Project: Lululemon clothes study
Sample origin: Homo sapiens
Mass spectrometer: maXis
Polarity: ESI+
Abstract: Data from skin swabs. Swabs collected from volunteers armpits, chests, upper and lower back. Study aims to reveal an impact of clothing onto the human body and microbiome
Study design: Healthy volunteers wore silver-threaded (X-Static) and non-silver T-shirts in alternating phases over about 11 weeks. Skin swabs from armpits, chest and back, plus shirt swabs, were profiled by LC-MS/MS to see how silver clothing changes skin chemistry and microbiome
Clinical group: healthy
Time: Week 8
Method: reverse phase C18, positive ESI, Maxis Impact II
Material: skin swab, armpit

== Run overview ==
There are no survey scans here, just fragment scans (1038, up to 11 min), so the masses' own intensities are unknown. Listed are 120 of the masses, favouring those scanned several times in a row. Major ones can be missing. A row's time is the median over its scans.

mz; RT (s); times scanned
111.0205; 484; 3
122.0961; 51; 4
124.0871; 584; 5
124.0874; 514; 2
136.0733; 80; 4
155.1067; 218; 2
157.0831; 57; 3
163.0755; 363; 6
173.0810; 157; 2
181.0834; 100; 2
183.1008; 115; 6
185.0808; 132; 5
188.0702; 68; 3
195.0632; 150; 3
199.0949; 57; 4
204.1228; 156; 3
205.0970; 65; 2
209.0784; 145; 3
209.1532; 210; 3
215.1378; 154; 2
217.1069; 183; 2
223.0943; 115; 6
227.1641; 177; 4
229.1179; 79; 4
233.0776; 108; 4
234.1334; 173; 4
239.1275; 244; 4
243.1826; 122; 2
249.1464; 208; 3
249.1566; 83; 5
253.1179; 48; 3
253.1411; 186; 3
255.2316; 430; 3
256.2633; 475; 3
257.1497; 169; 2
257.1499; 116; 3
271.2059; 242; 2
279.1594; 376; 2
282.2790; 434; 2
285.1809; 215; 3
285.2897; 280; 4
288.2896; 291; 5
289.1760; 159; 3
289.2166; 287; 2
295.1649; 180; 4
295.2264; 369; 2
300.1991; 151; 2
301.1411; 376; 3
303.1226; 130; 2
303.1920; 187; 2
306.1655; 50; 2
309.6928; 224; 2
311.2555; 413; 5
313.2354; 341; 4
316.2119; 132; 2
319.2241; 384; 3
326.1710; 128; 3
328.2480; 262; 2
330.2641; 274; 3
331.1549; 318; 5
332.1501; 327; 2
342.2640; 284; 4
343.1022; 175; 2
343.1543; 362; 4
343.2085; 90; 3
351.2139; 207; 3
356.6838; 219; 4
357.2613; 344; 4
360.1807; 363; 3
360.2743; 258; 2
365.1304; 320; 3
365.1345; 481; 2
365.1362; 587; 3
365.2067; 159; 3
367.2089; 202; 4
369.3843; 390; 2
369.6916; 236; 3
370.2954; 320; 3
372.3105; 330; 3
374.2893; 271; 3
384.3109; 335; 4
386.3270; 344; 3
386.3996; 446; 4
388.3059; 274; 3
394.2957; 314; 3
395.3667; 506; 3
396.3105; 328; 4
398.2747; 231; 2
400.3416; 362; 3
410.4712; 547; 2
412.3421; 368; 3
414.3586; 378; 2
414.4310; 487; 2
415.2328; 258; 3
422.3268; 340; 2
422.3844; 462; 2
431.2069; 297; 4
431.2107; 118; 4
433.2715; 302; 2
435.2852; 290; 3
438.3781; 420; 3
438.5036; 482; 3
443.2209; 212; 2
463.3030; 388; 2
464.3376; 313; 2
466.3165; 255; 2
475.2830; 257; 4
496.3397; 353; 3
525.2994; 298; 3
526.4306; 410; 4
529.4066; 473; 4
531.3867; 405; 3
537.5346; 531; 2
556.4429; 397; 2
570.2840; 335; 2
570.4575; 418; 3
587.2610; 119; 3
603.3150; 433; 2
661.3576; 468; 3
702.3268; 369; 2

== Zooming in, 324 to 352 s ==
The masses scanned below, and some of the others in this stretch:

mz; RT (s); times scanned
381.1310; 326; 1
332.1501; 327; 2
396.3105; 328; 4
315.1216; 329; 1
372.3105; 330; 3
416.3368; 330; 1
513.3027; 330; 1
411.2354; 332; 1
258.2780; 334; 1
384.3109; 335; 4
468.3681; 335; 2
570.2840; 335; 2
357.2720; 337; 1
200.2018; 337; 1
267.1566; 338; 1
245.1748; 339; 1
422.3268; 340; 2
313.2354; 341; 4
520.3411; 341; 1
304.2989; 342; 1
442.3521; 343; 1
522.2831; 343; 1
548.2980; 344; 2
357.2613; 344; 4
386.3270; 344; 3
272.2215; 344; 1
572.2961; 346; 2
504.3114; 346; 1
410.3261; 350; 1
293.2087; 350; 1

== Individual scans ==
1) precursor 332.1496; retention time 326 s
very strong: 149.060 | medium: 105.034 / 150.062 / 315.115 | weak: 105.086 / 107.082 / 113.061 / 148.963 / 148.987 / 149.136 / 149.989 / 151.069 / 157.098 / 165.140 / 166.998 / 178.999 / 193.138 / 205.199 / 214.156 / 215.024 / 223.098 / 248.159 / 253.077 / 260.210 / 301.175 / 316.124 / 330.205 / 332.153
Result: Likely formula C18H18O5 ([M+NH4]+, ion C18H22NO5+). A better scan would help confirm this.
Structure candidates for C18H18O5 [M+NH4]+, most likely first: Diethylene glycol dibenzoate, O=C(OCCOCCOC(=O)c1ccccc1)c1ccccc1 0.32; not listed 0.68
Fragment ions: m/z 332.153 C18H22NO5+ precursor; m/z 149.060 C9H9O2+ (C9H13NO3 lost); m/z 105.034 C7H5O+

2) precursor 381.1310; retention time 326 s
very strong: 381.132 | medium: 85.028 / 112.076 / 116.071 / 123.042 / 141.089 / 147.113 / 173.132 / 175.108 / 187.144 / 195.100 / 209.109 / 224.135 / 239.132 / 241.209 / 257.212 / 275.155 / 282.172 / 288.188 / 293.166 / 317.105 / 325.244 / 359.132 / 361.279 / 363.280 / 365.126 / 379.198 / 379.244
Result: Best ion formula, uncertain: C20H22NaO6+. This ion alone may not settle the call.

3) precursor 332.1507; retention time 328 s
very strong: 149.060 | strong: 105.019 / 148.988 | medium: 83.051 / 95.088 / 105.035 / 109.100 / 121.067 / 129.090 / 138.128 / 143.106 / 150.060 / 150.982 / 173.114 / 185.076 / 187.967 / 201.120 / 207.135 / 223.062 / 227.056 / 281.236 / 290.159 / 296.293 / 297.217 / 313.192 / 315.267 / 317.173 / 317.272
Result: Best ion formula, uncertain: C18H22NO5+.

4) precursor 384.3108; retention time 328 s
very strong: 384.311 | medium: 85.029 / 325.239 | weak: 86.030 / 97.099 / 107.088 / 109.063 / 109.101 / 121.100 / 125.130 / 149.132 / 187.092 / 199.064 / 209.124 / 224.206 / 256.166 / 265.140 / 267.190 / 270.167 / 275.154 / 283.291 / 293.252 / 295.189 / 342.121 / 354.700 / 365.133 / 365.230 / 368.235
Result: Best ion formula, uncertain: C22H42NO4+.

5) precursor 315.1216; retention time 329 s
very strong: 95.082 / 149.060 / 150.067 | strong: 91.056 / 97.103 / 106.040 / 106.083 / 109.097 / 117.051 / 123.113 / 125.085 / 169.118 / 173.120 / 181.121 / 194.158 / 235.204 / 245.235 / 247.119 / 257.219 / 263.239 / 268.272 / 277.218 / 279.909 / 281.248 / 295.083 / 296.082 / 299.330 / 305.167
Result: Appears at about the same time as scan 1, and together they fit one molecule, C18H18O5, as [M+NH4]+ there and [M+H]+ here. The ion is then C18H19O5+.

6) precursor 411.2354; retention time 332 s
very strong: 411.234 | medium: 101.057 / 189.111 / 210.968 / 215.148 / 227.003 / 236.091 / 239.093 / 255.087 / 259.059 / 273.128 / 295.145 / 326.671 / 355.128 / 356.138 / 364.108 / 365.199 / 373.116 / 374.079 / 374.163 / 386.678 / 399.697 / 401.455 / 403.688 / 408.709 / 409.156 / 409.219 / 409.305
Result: Composition C20H36NaO7+; not identified further. This ion alone may not settle the call.

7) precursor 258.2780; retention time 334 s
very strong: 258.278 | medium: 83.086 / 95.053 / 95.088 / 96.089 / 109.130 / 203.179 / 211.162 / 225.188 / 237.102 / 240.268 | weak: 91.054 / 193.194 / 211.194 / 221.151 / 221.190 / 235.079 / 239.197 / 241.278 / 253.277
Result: Composition C16H36NO+; not identified further. A better scan would help confirm this.

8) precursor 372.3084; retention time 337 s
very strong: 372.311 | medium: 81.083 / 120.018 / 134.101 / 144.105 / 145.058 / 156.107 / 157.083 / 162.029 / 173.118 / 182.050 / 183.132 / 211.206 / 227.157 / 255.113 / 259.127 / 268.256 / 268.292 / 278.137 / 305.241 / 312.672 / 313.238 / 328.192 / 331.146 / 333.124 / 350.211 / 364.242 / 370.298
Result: Best ion formula, uncertain: C21H42NO4+. A better scan would help confirm this. Some main peaks are unassigned, so the spectrum may be mixed.

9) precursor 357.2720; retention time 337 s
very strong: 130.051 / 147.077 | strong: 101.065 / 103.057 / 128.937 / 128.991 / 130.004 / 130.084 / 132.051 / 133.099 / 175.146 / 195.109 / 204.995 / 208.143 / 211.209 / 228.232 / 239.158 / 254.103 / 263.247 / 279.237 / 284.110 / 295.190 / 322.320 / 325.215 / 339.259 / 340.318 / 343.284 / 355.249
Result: Losses from the precursor: C5H7NO3 to 228.232. Formula: undetermined. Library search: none.

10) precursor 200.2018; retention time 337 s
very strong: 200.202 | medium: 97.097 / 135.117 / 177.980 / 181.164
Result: Best ion formula, uncertain: C12H26NO+. A better scan would help confirm this.

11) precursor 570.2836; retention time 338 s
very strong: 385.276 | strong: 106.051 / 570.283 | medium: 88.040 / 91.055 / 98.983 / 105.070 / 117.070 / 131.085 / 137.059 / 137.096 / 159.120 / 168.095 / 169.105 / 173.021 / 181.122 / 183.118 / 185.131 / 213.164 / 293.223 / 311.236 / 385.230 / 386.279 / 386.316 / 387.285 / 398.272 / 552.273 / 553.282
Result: Tentatively the lipid LPS 22:6 (C28H44NO9P, [M+H]+).
Fragment ions: m/z 570.283 C28H45NO9P+ precursor; m/z 552.273 C28H43NO8P+ (H2O lost); m/z 213.164 C16H21+; m/z 185.131 C14H17+; m/z 183.118 C14H15+; m/z 181.122 C11H17O2+; m/z 173.021 C3H10O6P+; m/z 137.096 C9H13O+; m/z 137.059 C8H9O2+; m/z 131.085 C10H11+; m/z 117.070 C9H9+; m/z 106.051 C3H8NO3+; m/z 105.070 C8H9+; m/z 98.983 H4O4P+; m/z 91.055 C7H7+; m/z 88.040 C3H6NO2+

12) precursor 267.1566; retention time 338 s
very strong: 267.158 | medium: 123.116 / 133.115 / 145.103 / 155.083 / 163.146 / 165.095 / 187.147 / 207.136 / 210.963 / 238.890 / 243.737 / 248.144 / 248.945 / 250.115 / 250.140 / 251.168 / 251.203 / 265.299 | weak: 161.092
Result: Composition C13H24NaO4+; not identified further. This ion alone may not settle the call.

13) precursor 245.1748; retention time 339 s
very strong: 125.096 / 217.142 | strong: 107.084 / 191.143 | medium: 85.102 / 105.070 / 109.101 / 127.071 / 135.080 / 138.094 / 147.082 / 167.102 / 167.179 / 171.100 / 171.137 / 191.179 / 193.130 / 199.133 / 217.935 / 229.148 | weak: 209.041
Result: [M+H]+ of C13H24O4; best candidate, uncertain: Diethyl azelate, CCOC(=O)CCCCCCCC(=O)OCC.
Structure candidates for C13H24O4 [M+H]+, most likely first: Diethyl azelate, CCOC(=O)CCCCCCCC(=O)OCC 0.57; diethyl 2-hexylpropanedioate, CCCCCCC(C(=O)OCC)C(=O)OCC 0.03; not listed 0.40
Fragment ions: m/z 217.142 C11H21O4+ (C2H4 lost); m/z 199.133 C11H19O3+ (C2H6O lost); m/z 191.143 C13H19O+ (3 H2O lost); m/z 171.137 C10H19O2+ (C3H6O2 lost); m/z 171.100 C9H15O3+ (C4H10O lost); m/z 167.179 C12H23+ (CH2O4 lost); m/z 147.082 C10H11O+; m/z 125.096 C8H13O+ (C5H12O3 lost); m/z 109.101 C8H13+ (C5H12O4 lost); m/z 107.084 C8H11+; m/z 105.070 C8H9+; m/z 85.102 C6H13+ (C7H12O4 lost)

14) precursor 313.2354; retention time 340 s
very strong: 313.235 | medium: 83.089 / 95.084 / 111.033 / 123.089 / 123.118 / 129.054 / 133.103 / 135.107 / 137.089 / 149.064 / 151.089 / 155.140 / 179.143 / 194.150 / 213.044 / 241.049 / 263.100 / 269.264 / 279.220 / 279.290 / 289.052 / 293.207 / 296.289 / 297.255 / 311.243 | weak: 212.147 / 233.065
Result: Best ion formula, uncertain: C18H33O4+. A better scan would help confirm this.

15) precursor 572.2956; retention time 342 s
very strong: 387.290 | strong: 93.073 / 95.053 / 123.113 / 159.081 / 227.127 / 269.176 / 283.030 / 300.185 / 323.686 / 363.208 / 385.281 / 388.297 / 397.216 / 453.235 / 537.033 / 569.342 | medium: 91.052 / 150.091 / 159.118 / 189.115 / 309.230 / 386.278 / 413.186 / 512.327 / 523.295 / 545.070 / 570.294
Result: Formula candidates: C28H47NO9P+, score 0.11. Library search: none.

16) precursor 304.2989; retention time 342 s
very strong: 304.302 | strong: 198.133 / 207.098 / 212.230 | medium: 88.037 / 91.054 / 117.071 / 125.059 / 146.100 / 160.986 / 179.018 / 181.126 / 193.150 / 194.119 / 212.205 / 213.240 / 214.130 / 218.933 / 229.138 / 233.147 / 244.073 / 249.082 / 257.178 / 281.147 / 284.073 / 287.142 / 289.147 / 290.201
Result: Composition C21H38N+; not identified further. A better scan would help confirm this. Some main peaks are unassigned, so the spectrum may be mixed.

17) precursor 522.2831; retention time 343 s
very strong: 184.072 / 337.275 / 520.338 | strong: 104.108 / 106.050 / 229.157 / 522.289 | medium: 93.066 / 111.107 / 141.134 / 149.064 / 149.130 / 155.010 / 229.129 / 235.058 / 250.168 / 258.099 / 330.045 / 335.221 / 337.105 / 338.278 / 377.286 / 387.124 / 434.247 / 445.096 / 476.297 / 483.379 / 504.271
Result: Tentatively the lipid LPS 18:2 (C24H44NO9P, [M+H]+). A better scan would help confirm this.
Fragment ions: m/z 504.271 C24H43NO8P+ (H2O lost); m/z 337.275 C21H37O3+ (C3H8NO6P lost); m/z 337.105 C13H22O8P+ (C11H23NO lost); m/z 335.221 C20H31O4+; m/z 258.099 C11H16NO6+; m/z 229.157 C16H21O+; m/z 184.072 C5H15NO4P+; m/z 155.010 C3H8O5P+; m/z 106.050 C3H8NO3+; m/z 104.108 C5H14NO+

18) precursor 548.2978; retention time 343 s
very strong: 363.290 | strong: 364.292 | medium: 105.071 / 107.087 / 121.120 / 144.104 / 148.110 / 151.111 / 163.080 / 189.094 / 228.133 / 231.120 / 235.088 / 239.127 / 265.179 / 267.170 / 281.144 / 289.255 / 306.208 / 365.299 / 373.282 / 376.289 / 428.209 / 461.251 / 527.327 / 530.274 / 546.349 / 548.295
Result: Best ion formula, uncertain: C26H47NO9P+.
Fragment ions: m/z 548.295 C26H47NO9P+ precursor; m/z 363.290 C23H39O3+ (C3H8NO6P lost); m/z 306.208 C18H28NO3+; m/z 289.255 C20H33O+; m/z 267.170 C12H28O4P+; m/z 265.179 C16H25O3+; m/z 239.127 C13H19O4+; m/z 231.120 C11H19O5+; m/z 151.111 C10H15O+; m/z 107.087 C8H11+; m/z 105.071 C8H9+

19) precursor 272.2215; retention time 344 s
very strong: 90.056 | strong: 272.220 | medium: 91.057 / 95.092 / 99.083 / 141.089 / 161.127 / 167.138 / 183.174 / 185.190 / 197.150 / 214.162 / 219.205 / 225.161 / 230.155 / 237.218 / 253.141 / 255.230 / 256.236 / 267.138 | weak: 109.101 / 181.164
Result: Likely formula C15H29NO3 ([M+H]+, ion C15H30NO3+).
Structure candidates for C15H29NO3 [M+H]+, most likely first: 2-(dodecanoylamino)propanoic acid, CCCCCCCCCCCC(=O)NC(C)C(=O)O 0.17; N-Dodecanoyl-N-methylglycine, CCCCCCCCCCCC(=O)N(C)CC(=O)O 0.04; not listed 0.79
Fragment ions: m/z 272.220 C15H30NO3+ precursor; m/z 185.190 C12H25O+ (C3H5NO2 lost); m/z 183.174 C12H23O+ (C3H7NO2 lost); m/z 90.056 C3H8NO2+ (C12H22O lost)

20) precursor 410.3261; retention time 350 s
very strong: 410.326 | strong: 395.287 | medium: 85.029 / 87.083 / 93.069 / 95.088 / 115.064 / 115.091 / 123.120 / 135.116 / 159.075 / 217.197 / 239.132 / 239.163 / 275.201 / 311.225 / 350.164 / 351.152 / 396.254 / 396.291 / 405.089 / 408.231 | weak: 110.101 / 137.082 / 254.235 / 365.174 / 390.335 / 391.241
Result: Best ion formula, uncertain: C24H44NO4+. A better scan would help confirm this.

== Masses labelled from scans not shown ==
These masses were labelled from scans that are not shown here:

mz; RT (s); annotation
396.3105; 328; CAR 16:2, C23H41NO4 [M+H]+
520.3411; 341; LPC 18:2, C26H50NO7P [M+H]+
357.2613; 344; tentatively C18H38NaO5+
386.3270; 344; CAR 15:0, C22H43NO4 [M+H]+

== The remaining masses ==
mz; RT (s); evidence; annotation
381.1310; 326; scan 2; tentatively C20H22NaO6+
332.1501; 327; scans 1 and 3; probably C18H18O5 [M+NH4]+
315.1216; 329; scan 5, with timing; probably [M+H]+ of the molecule that gives 332.1501 (C18H18O5)
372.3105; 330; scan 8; tentatively C21H42NO4+ (the spectrum may be mixed)
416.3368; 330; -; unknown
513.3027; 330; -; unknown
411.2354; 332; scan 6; probably C20H36NaO7+
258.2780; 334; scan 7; probably C16H36NO+
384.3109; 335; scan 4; tentatively C22H42NO4+
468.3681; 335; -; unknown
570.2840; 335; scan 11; tentatively LPS 22:6, C28H44NO9P [M+H]+
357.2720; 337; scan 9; unknown
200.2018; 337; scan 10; tentatively C12H26NO+
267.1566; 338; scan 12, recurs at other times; probably C13H24NaO4+ (perhaps background, or a peak's tail)
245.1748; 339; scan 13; tentatively Diethyl azelate, C13H24O4 [M+H]+, usually a lab contaminant
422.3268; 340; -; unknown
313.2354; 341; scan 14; tentatively C18H33O4+
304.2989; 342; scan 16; probably C21H38N+ (the spectrum may be mixed)
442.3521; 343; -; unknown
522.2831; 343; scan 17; tentatively LPS 18:2, C24H44NO9P [M+H]+
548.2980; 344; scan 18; tentatively C26H47NO9P+
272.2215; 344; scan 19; probably C15H29NO3 [M+H]+
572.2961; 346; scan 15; unknown
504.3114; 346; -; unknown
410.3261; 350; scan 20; tentatively C24H44NO4+
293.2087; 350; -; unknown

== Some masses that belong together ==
- At 327 s, 2 masses probably come from one molecule, C18H18O5: 332.1501 [M+NH4]+ and 315.1216 [M+H]+.